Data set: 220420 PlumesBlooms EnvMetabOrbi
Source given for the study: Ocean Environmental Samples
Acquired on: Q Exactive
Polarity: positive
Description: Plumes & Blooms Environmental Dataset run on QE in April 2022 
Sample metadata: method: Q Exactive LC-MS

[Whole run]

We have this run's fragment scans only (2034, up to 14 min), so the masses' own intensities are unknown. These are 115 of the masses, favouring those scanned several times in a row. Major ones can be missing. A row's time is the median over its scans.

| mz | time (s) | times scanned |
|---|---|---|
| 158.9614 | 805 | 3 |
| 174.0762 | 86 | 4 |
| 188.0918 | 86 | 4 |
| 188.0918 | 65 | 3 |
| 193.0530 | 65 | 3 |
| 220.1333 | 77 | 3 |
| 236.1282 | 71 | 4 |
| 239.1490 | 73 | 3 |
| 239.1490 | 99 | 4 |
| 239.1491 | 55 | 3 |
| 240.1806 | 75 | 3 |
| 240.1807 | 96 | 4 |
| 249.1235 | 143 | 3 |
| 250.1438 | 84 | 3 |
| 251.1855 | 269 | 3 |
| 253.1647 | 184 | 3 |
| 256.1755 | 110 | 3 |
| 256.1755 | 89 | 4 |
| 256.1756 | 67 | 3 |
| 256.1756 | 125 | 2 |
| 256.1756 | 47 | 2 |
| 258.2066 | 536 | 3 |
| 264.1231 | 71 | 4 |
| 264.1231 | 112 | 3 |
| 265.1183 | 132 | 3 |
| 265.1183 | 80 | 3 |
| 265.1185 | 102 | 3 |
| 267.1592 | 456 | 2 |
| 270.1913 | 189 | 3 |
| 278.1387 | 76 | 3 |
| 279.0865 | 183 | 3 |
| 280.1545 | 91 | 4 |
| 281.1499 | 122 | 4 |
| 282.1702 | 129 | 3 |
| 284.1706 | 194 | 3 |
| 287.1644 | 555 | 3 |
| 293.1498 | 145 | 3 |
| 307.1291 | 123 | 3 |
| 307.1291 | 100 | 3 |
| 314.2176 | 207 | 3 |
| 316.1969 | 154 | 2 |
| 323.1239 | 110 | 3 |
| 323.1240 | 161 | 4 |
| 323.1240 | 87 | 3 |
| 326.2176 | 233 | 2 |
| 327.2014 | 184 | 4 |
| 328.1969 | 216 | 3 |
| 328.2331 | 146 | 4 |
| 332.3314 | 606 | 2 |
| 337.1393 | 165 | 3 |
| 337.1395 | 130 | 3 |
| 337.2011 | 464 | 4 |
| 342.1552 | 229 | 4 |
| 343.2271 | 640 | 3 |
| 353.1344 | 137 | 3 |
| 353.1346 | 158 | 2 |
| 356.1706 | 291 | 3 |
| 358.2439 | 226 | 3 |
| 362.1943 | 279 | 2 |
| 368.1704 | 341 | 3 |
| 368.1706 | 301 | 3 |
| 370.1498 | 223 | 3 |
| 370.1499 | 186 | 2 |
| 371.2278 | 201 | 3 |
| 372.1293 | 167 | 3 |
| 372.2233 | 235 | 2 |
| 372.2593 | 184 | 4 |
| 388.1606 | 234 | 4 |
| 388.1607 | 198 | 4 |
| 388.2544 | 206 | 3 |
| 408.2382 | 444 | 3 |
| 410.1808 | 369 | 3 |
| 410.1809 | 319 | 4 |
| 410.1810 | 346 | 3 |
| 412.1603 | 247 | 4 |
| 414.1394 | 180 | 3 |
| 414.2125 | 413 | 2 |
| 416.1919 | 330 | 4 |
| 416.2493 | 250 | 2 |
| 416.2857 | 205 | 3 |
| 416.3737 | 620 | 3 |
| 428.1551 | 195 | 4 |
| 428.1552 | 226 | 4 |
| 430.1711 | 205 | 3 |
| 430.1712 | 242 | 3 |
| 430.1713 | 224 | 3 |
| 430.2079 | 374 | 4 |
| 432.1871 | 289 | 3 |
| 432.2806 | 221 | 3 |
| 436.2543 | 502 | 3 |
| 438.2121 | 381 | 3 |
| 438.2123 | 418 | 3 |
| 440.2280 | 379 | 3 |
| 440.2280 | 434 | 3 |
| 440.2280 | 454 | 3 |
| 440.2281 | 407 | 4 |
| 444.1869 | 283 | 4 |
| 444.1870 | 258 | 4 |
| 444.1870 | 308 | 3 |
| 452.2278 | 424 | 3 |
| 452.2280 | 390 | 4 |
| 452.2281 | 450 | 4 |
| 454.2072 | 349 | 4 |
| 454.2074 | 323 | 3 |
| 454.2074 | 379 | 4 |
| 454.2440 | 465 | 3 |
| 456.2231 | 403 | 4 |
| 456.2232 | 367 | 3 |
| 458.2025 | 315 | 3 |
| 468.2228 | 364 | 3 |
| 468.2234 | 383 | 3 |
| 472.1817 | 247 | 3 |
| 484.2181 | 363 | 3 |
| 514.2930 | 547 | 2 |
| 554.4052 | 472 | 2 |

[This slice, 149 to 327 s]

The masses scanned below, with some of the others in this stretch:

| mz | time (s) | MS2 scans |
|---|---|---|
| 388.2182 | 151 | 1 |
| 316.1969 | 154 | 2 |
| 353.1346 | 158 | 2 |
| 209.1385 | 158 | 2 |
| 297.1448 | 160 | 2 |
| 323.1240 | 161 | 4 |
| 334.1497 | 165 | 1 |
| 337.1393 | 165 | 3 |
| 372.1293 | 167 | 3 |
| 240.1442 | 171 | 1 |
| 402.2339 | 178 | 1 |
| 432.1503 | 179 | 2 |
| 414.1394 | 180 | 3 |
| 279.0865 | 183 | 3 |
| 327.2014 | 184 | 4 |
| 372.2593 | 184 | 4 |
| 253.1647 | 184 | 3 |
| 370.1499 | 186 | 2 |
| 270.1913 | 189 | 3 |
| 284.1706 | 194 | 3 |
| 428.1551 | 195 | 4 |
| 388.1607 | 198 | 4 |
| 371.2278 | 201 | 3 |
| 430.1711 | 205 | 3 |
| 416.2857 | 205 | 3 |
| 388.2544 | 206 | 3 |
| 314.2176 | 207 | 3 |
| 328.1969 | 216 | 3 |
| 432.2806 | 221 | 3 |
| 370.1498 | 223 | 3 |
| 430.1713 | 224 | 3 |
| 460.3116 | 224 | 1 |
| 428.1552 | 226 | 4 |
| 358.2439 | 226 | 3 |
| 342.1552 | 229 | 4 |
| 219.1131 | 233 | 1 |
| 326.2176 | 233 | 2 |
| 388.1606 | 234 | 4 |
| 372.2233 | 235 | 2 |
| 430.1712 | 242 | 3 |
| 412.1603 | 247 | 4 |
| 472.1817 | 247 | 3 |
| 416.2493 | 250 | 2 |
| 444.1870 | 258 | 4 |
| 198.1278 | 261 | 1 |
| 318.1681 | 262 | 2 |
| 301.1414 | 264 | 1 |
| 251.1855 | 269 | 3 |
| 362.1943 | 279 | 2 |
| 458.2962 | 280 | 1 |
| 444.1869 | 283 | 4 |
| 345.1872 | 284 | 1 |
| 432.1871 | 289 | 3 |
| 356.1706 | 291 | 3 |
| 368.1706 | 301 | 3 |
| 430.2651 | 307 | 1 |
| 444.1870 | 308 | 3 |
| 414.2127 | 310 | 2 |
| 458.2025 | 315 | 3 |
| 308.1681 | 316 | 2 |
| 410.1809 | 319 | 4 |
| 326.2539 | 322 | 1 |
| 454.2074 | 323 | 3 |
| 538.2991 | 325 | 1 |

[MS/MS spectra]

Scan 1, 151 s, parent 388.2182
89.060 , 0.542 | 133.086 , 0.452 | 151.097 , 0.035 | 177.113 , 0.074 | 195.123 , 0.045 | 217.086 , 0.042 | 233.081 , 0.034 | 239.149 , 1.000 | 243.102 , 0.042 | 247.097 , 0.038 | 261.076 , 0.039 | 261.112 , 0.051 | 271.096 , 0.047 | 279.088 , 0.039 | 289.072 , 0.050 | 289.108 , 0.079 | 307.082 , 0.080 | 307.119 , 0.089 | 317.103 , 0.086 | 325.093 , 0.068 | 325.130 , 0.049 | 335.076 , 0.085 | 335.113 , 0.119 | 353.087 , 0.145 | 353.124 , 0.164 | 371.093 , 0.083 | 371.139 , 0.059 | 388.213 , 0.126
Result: C15H34NO10+; most likely C15H30O10 as [M+NH4]+. No structure assigned. Confidence 0.95.
Assigned peaks:
89.060 C4H9O2+
133.086 C6H13O3+
177.113 C8H17O4+
195.123 C8H19O5+
239.149 C10H23O6+

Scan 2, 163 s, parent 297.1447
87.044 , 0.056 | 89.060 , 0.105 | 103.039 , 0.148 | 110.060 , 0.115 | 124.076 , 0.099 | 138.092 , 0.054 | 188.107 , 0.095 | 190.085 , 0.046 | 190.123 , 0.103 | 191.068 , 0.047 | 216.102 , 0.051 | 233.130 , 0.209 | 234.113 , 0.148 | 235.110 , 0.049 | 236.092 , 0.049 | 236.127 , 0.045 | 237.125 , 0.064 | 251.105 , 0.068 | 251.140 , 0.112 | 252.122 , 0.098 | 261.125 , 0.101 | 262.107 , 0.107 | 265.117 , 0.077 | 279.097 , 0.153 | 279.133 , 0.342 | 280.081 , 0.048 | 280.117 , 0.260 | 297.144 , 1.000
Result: The ion is C14H21N2O5+. Confidence 0.99.
Assigned peaks:
87.044 C4H7O2+
89.060 C4H9O2+
103.039 C4H7O3+
110.060 C6H8NO+
124.076 C7H10NO+
138.092 C8H12NO+
188.107 C12H14NO+
190.123 C12H16NO+
216.102 C13H14NO2+
233.130 C13H17N2O2+ (loss of CH2O2 + H2O)
234.113 C13H16NO3+ (loss of CH5NO2)
236.092 C12H14NO4+ (loss of C2H7NO)
251.140 C13H19N2O3+ (loss of CH2O2)
280.117 C14H18NO5+ (loss of NH3)
297.144 C14H21N2O5+ (precursor)

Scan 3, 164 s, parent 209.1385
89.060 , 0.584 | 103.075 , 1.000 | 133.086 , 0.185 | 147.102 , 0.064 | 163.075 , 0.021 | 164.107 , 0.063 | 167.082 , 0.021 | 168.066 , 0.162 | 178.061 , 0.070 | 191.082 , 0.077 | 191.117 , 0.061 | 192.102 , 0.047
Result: C9H21O5+; most likely C9H20O5 as [M+H]+. No structure assigned. Confidence 0.98.
Assigned peaks:
89.060 C4H9O2+
103.075 C5H11O2+
133.086 C6H13O3+ (loss of C3H8O2)
147.102 C7H15O3+ (loss of C2H6O2)
Ranked candidates for C9H20O5 [M+H]+:
COCCOCCOCCOCCO 44%
not listed 56%

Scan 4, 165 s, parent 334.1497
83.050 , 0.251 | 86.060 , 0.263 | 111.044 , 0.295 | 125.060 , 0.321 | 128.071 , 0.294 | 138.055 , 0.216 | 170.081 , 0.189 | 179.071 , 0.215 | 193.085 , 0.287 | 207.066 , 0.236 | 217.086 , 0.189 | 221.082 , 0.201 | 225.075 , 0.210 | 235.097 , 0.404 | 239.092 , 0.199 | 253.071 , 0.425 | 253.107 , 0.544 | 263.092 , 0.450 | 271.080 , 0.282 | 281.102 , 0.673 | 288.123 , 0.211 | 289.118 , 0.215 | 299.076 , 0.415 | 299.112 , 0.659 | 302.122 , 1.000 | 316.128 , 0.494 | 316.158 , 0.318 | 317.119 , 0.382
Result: The ion is C14H24NO8+. Confidence 0.91.
Assigned peaks:
83.050 C5H7O+
111.044 C6H7O2+
125.060 C7H9O2+
170.081 C8H12NO3+
179.071 C10H11O3+
207.066 C11H11O4+
217.086 C13H13O3+
221.082 C12H13O4+
225.075 C11H13O5+
235.097 C13H15O4+
239.092 C12H15O5+
253.071 C12H13O6+
253.107 C13H17O5+
263.092 C14H15O5+
281.102 C14H17O6+ (loss of 2 H2O + NH3)
299.112 C14H19O7+ (loss of H2O + NH3)

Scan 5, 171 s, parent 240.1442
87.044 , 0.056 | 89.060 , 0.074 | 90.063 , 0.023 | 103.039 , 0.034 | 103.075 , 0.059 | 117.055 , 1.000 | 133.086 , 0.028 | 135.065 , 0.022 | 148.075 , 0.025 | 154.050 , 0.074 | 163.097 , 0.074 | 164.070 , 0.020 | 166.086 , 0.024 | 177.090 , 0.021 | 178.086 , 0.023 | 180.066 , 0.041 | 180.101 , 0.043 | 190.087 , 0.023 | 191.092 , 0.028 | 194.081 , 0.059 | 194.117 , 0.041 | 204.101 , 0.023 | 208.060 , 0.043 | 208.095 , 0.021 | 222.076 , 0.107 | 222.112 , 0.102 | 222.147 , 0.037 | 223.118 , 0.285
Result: C9H22NO6+; most likely C9H18O6 as [M+NH4]+. No structure assigned. Confidence 0.95. Class: Carboxylic acids and derivatives.
Assigned peaks:
87.044 C4H7O2+
89.060 C4H9O2+
103.075 C5H11O2+
117.055 C5H9O3+
163.097 C7H15O4+ (loss of C2H7NO2)
223.118 C9H19O6+ (loss of NH3)
Ranked candidates for C9H18O6 [M+NH4]+:
methyl 2-[2-[2-(2-hydroxyethoxy)ethoxy]ethoxy]acetate, COC(=O)COCCOCCOCCO 44%
2-[2-(2-hydroxyethoxy)ethoxy]ethyl 2-methoxyacetate, COCC(=O)OCCOCCOCCO 4%
not listed 52%

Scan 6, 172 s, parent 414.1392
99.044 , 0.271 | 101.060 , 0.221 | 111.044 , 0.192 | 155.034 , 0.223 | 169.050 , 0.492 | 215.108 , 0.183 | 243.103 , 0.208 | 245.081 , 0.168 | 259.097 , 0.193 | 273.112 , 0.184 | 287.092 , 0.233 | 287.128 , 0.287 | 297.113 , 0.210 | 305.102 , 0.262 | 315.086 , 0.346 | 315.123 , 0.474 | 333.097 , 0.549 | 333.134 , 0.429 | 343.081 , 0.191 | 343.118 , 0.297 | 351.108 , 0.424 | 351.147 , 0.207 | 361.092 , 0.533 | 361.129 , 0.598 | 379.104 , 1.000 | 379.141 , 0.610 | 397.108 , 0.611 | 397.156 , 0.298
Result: C18H24NO10+; most likely C18H20O10 as [M+NH4]+. No structure assigned. Confidence 0.96.
Assigned peaks:
99.044 C5H7O2+
101.060 C5H9O2+
111.044 C6H7O2+
155.034 C7H7O4+
169.050 C8H9O4+
215.108 C14H15O2+
243.103 C15H15O3+
245.081 C14H13O4+
259.097 C15H15O4+
273.112 C16H17O4+
287.092 C16H15O5+
287.128 C17H19O4+
305.102 C16H17O6+
315.086 C17H15O6+
333.097 C17H17O7+
343.081 C18H15O7+
351.108 C17H19O8+ (loss of CH5NO2)
361.092 C18H17O8+ (loss of 2 H2O + NH3)
379.104 C18H19O9+ (loss of H2O + NH3)

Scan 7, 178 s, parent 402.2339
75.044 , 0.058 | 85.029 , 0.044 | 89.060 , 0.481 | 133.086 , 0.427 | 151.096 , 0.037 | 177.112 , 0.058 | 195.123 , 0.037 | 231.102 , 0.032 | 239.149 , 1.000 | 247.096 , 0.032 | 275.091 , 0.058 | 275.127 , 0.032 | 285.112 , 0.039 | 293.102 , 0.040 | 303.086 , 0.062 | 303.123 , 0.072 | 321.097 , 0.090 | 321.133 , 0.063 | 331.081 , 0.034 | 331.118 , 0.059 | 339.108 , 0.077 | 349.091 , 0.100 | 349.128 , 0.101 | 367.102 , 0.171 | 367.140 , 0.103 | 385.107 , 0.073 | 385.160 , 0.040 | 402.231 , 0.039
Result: C16H36NO10+; most likely C16H32O10 as [M+NH4]+. No structure assigned. Confidence 0.97. Class: Organooxygen compounds.
Assigned peaks:
75.044 C3H7O2+
85.029 C4H5O2+
89.060 C4H9O2+
133.086 C6H13O3+
177.112 C8H17O4+
239.149 C10H23O6+
402.231 C16H36NO10+ (precursor)

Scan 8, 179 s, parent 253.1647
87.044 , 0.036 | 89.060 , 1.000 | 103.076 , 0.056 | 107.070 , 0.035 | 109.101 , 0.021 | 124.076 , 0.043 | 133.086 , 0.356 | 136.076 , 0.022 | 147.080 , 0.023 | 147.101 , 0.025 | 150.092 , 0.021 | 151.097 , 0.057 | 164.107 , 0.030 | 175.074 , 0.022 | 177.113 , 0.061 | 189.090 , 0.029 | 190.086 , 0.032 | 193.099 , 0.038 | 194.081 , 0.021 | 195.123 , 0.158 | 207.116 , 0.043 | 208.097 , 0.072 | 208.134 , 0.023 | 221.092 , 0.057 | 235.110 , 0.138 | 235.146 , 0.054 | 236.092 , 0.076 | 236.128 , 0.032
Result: C11H25O6+; most likely C11H24O6 as [M+H]+. No structure assigned. Confidence 1.00. Class: Organooxygen compounds.
Assigned peaks:
89.060 C4H9O2+
103.076 C5H11O2+
133.086 C6H13O3+
151.097 C6H15O4+
177.113 C8H17O4+ (loss of C3H8O2)
195.123 C8H19O5+ (loss of C3H6O)

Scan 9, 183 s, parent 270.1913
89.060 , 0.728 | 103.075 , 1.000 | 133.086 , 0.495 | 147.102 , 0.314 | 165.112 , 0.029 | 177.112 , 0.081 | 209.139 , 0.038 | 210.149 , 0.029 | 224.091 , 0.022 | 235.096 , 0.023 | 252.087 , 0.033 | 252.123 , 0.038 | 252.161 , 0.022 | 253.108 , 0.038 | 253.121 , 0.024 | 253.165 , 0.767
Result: Appears at about the same time as scan 8, and the two masses fit one molecule, C11H24O6, as [M+H]+ there and [M+NH4]+ here. [M+NH4]+ of C11H24O6: 2,5,8,11,14-Pentaoxahexadecan-16-ol, COCCOCCOCCOCCOCCO. Confidence 0.95. Class: Organooxygen compounds.
Assigned peaks:
89.060 C4H9O2+
103.075 C5H11O2+
133.086 C6H13O3+
147.102 C7H15O3+
177.112 C8H17O4+
253.165 C11H25O6+ (loss of NH3)
Ranked candidates for C11H24O6 [M+NH4]+:
2,5,8,11,14-Pentaoxahexadecan-16-ol, COCCOCCOCCOCCOCCO 95%
not listed 5%

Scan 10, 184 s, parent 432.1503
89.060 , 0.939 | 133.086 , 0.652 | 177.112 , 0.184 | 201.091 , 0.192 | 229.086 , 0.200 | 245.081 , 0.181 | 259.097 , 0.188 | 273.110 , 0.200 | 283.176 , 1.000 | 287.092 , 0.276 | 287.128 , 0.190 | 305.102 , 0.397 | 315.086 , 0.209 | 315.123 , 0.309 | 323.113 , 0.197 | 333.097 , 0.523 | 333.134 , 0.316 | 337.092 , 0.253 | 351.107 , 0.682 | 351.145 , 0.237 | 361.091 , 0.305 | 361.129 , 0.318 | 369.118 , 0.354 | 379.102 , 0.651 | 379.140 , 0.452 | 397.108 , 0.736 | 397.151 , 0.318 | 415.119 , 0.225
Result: C18H26NO11+; most likely C18H22O11 as [M+NH4]+. No structure assigned. Confidence 0.95.
Assigned peaks:
89.060 C4H9O2+
133.086 C6H13O3+
177.112 C8H17O4+
201.091 C13H13O2+
229.086 C14H13O3+
259.097 C15H15O4+
287.092 C16H15O5+
287.128 C17H19O4+
305.102 C16H17O6+
315.086 C17H15O6+
323.113 C16H19O7+
333.097 C17H17O7+
337.092 C16H17O8+
351.107 C17H19O8+
369.118 C17H21O9+ (loss of CH5NO2)
379.102 C18H19O9+ (loss of 2 H2O + NH3)

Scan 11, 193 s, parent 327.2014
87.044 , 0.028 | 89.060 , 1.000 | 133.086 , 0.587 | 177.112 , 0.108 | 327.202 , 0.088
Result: The ion is C14H31O8+. Confidence 1.00. Class: Organooxygen compounds.
Assigned peaks:
89.060 C4H9O2+
133.086 C6H13O3+
177.112 C8H17O4+
327.202 C14H31O8+ (precursor)

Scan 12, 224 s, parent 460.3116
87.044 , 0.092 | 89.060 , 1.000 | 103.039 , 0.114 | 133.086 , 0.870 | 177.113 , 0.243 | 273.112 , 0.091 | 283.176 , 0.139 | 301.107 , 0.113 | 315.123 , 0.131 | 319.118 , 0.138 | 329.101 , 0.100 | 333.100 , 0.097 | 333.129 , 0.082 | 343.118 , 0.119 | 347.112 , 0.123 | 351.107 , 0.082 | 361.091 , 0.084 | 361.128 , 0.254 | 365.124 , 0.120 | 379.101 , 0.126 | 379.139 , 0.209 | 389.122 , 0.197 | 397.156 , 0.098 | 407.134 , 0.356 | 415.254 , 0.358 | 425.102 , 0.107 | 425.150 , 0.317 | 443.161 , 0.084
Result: C20H46NO10+; most likely C20H42O10 as [M+NH4]+. No structure assigned. Confidence 0.91. Class: Organooxygen compounds.
Assigned peaks:
87.044 C4H7O2+
89.060 C4H9O2+
103.039 C4H7O3+
133.086 C6H13O3+
177.113 C8H17O4+
283.176 C12H27O7+
415.254 C18H39O10+ (loss of C2H7N)

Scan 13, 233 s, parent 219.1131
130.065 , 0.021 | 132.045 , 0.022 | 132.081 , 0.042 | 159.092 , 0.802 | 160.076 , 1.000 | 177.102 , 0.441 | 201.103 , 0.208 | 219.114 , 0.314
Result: C12H15N2O2+; most likely C12H14N2O2 as [M+H]+. No structure assigned. Confidence 1.00. Class: Indoles and derivatives.
Assigned peaks:
132.081 C9H10N+ (loss of C3H5NO2)
159.092 C10H11N2+ (loss of C2H4O2)
160.076 C10H10NO+ (loss of C2H5NO)
177.102 C10H13N2O+ (loss of C2H2O)
201.103 C12H13N2O+ (loss of H2O)
219.114 C12H15N2O2+ (precursor)
Ranked candidates for C12H14N2O2 [M+H]+:
N-Acetylserotonin, CC(=O)NCCc1c[nH]c2ccc(O)cc12 11%
3a-acetoxyl-1,2,3,3a,8,8a-hexahydropyrrolo-[2,3-b]indol, CC(=O)OC12CCNC1Nc1ccccc12 3%
not listed 86%

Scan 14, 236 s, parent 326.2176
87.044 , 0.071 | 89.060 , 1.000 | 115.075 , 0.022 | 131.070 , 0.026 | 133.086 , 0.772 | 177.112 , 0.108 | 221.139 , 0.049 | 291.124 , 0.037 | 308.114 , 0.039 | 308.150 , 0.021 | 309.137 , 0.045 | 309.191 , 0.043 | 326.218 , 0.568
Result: C14H32NO7+; most likely C14H28O7 as [M+NH4]+. No structure assigned. Confidence 0.92.
Assigned peaks:
87.044 C4H7O2+
89.060 C4H9O2+
133.086 C6H13O3+
177.112 C8H17O4+
221.139 C10H21O5+
309.191 C14H29O7+ (loss of NH3)
326.218 C14H32NO7+ (precursor)
Ranked candidates:
21-Crown-7, C1COCCOCCOCCOCCOCCOCCO1 as [M+NH4]+ 45%
C=COCCOCCOCCOCCOCCOCCO as [M+NH4]+ 12%
2-methyl-1,3,6,9,12,15,18-heptaoxacycloicosane, CC1OCCOCCOCCOCCOCCOCCO1 as [M+NH4]+ 7%
NCCOCCOCCOCCOCCOCCOCCO as [M+H]+ 3%
not listed 33%

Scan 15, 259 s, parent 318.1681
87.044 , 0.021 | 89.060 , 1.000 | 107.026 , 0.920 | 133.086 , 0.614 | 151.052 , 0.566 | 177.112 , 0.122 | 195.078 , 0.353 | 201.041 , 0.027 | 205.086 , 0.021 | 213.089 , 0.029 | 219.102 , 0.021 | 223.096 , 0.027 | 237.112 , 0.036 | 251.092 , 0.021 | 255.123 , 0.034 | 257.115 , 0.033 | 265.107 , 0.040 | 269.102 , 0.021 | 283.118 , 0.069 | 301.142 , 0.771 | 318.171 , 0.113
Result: Tentatively OCCOCCOCCOCCOCCOCCCl (C12H25ClO6, [M+NH4]+). Confidence 0.56.
Assigned peaks:
89.060 C4H9O2+
107.026 C4H8ClO+
133.086 C6H13O3+
151.052 C6H12ClO2+
301.142 C12H26ClO6+ (loss of NH3)
318.171 C12H29ClNO6+ (precursor)
Ranked candidates for C12H25ClO6 [M+NH4]+:
OCCOCCOCCOCCOCCOCCCl 56%
not listed 44%

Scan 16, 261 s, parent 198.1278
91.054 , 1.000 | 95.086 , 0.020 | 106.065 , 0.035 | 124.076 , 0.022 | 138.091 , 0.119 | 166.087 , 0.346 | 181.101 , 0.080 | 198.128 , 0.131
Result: The ion is C14H16N+. Confidence 1.00. Class: Benzene and substituted derivatives.
Assigned peaks:
91.054 C7H7+
181.101 C14H13+ (loss of NH3)
198.128 C14H16N+ (precursor)

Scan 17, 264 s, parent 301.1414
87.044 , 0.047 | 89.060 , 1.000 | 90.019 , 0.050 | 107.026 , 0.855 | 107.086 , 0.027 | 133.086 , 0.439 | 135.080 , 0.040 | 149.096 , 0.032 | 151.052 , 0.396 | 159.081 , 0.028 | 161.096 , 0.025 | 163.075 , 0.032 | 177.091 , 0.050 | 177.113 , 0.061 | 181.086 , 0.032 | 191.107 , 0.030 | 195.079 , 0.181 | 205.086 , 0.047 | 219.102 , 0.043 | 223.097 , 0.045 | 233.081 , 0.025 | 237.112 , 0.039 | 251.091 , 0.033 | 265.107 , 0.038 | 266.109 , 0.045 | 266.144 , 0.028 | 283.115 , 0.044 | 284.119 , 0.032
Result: Comes out with scan 15, and together they fit one molecule, C12H25ClO6, as [M+NH4]+ there and [M+H]+ here. So this ion is probably C12H26ClO6+.
Assigned peaks:
87.044 C4H7O2+
89.060 C4H9O2+
107.026 C4H8ClO+
133.086 C6H13O3+
151.052 C6H12ClO2+
177.113 C8H17O4+
195.079 C8H16ClO3+
Ranked candidates for C12H25ClO6 [M+H]+:
OCCOCCOCCOCCOCCOCCCl 48%
not listed 52%

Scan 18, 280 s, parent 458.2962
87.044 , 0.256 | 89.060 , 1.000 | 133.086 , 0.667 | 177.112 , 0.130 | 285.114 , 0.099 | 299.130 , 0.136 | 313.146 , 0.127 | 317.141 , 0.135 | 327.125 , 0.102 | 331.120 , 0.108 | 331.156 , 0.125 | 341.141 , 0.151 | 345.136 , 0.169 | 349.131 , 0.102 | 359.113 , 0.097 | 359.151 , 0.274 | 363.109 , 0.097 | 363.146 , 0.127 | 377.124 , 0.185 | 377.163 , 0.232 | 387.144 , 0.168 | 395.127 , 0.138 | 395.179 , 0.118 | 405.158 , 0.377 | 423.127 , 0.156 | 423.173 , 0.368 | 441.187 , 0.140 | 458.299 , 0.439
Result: Best ion formula, uncertain: C20H44NO10+. This spectrum alone may not be enough to confirm it. Much of the strong signal is not assigned to this ion.

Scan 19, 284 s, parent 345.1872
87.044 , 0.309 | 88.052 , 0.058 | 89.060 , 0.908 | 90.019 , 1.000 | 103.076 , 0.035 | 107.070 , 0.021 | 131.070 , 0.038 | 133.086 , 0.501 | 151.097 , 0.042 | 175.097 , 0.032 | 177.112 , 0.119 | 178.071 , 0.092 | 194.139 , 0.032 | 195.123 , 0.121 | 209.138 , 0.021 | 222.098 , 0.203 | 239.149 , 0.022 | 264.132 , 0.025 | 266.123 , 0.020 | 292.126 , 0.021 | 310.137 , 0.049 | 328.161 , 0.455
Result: C12H29N2O9+; most likely C12H25NO9 as [M+NH4]+. No structure assigned. Confidence 0.96.
Assigned peaks:
87.044 C4H7O2+
89.060 C4H9O2+
90.019 C2H4NO3+
133.086 C6H13O3+
151.097 C6H15O4+
177.112 C8H17O4+
178.071 C6H12NO5+
195.123 C8H19O5+
328.161 C12H26NO9+ (loss of NH3)
Ranked candidates for C12H25NO9 [M+NH4]+:
O=[N+]([O-])OCCOCCOCCOCCOCCOCCO (in silico) 12%
not listed 88%

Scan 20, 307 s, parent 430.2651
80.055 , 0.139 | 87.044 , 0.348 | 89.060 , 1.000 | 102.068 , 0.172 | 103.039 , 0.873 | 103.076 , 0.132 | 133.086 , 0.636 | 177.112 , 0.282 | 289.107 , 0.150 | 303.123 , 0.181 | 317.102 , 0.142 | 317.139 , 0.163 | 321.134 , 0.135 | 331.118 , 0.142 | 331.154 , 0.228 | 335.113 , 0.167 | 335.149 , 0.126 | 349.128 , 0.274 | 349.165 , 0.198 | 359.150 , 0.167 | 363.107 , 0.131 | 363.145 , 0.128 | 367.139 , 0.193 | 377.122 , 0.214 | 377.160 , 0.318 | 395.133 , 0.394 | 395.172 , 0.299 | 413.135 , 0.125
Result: Best ion formula, uncertain: C18H40NO10+. Much of the strong signal is not assigned to this ion.

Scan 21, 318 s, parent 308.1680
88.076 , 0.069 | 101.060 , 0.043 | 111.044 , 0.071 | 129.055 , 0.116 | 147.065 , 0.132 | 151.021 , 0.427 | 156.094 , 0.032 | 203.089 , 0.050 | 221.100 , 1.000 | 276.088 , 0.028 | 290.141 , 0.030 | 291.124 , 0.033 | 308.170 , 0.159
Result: The ion is C17H26NO2S+. Confidence 0.97.
Assigned peaks:
88.076 C4H10NO+
101.060 C5H9O2+
111.044 C6H7O2+
151.021 C8H7OS+
203.089 C13H15S+
221.100 C13H17OS+ (loss of C4H9NO)
308.170 C17H26NO2S+ (precursor)

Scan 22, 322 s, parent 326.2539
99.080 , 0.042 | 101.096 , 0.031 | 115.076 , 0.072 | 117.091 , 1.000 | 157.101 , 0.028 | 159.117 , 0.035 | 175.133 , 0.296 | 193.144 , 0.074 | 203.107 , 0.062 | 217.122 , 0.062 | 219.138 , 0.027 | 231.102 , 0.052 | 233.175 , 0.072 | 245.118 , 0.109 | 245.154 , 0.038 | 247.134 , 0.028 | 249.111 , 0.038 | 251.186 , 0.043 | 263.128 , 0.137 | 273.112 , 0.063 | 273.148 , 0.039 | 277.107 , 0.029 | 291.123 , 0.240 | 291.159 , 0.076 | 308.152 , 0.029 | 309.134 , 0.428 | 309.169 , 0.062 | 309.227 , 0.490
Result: C15H36NO6+; most likely C15H32O6 as [M+NH4]+. No structure assigned. Confidence 0.99. Class: Organooxygen compounds.
Assigned peaks:
99.080 C6H11O+
115.076 C6H11O2+
117.091 C6H13O2+
175.133 C9H19O3+
193.144 C9H21O4+
233.175 C12H25O4+
251.186 C12H27O5+ (loss of C3H9NO)
309.227 C15H33O6+ (loss of NH3)

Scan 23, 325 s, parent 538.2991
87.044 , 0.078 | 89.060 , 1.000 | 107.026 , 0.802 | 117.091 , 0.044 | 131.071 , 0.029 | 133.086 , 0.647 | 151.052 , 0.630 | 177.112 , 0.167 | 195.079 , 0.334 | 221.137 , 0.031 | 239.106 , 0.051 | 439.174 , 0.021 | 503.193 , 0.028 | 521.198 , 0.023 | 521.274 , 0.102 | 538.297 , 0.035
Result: C22H49ClNO11+; most likely C22H45ClO11 as [M+NH4]+. No structure assigned. Confidence 0.96. Class: Organooxygen compounds.
Assigned peaks:
87.044 C4H7O2+
89.060 C4H9O2+
107.026 C4H8ClO+
117.091 C6H13O2+
133.086 C6H13O3+
151.052 C6H12ClO2+
177.112 C8H17O4+
195.079 C8H16ClO3+
239.106 C16H15O2+
521.274 C22H46ClO11+ (loss of NH3)
538.297 C22H49ClNO11+ (precursor)
Ranked candidates for C22H45ClO11 [M+NH4]+:
OCCOCCOCCOCCOCCOCCOCCOCCOCCOCCOCCCl 46%
not listed 54%

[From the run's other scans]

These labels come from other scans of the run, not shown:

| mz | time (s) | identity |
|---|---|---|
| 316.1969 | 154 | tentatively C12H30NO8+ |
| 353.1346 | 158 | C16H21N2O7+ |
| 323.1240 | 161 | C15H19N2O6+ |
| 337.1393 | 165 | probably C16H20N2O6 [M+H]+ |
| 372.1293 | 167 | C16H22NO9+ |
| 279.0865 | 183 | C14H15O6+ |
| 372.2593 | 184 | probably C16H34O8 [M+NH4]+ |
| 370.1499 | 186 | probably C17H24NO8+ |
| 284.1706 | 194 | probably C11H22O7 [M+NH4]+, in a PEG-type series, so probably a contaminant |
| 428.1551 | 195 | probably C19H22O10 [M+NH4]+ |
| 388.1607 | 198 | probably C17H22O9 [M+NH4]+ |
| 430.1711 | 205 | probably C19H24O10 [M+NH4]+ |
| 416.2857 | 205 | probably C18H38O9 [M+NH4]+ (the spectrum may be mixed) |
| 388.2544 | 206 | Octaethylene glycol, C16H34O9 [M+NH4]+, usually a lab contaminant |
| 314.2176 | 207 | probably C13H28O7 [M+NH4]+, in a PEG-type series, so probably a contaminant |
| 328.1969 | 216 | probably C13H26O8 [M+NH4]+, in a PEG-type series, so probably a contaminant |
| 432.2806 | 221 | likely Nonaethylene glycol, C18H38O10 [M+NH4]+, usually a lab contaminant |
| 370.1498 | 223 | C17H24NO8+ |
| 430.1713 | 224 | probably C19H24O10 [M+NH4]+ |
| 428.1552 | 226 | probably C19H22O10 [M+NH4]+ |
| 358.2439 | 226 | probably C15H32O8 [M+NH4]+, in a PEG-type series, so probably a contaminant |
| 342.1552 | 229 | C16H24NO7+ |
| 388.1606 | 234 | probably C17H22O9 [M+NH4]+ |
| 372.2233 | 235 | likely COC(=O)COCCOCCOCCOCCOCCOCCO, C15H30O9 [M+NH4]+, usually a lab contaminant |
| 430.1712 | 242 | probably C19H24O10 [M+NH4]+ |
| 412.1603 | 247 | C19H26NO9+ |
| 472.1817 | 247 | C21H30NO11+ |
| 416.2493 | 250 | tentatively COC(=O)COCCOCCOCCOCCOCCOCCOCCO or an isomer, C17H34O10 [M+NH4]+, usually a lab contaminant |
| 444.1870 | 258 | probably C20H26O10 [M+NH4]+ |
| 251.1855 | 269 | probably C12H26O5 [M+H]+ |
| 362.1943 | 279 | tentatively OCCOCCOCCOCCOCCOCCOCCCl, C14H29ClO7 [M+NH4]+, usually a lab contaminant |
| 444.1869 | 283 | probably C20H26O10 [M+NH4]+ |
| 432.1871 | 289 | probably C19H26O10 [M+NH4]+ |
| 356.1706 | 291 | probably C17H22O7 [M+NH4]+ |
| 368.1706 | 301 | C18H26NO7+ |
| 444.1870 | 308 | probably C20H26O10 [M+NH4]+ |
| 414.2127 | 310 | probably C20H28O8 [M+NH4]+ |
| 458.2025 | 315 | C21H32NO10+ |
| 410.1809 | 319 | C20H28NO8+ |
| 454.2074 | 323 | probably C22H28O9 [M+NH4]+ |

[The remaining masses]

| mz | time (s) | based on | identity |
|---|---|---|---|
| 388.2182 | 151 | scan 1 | probably C15H30O10 [M+NH4]+ |
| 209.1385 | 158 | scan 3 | probably C9H20O5 [M+H]+ |
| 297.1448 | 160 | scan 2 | C14H21N2O5+ |
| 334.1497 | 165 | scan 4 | C14H24NO8+ |
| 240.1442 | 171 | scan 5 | probably C9H18O6 [M+NH4]+, in a PEG-type series, so probably a contaminant |
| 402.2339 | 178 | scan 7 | probably C16H32O10 [M+NH4]+ |
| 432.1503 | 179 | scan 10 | probably C18H22O11 [M+NH4]+ |
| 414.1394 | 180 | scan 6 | probably C18H20O10 [M+NH4]+ |
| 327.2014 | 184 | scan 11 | C14H31O8+ |
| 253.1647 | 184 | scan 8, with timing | probably [M+H]+ of the molecule that gives 270.1913 (2,5,8,11,14-Pentaoxahexadecan-16-ol), usually a lab contaminant |
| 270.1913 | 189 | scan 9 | 2,5,8,11,14-Pentaoxahexadecan-16-ol, C11H24O6 [M+NH4]+, usually a lab contaminant |
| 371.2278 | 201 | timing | probably [M+H]+ of the molecule that gives 388.2544 (Octaethylene glycol), usually a lab contaminant |
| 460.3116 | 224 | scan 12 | probably C20H42O10 [M+NH4]+ |
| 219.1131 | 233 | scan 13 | probably C12H14N2O2 [M+H]+ |
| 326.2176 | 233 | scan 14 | probably C14H28O7 [M+NH4]+ |
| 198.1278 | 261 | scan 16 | C14H16N+ |
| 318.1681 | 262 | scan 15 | tentatively OCCOCCOCCOCCOCCOCCCl, C12H25ClO6 [M+NH4]+, usually a lab contaminant |
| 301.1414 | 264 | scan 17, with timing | probably [M+H]+ of the molecule that gives 318.1681 (tentatively OCCOCCOCCOCCOCCOCCCl), usually a lab contaminant |
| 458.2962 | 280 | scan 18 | tentatively C20H44NO10+ (the spectrum may be mixed) |
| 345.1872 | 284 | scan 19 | probably C12H25NO9 [M+NH4]+ |
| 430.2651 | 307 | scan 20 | tentatively C18H40NO10+ (the spectrum may be mixed) |
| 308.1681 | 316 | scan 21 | C17H26NO2S+ |
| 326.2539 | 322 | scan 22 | probably C15H32O6 [M+NH4]+ |
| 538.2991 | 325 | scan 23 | probably C22H45ClO11 [M+NH4]+, in a PEG-type series, so probably a contaminant |

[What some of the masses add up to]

- At 189 s, 2 masses probably come from one molecule, 2,5,8,11,14-Pentaoxahexadecan-16-ol (C11H24O6), usually a lab contaminant: 270.1913 [M+NH4]+ and 253.1647 [M+H]+.
- At 206 s, 2 masses probably come from one molecule, Octaethylene glycol (C16H34O9), usually a lab contaminant: 388.2544 [M+NH4]+ and 371.2278 [M+H]+.
- At 262 s, 2 masses probably come from one molecule, tentatively OCCOCCOCCOCCOCCOCCCl (C12H25ClO6), usually a lab contaminant: 318.1681 [M+NH4]+ and 301.1414 [M+H]+.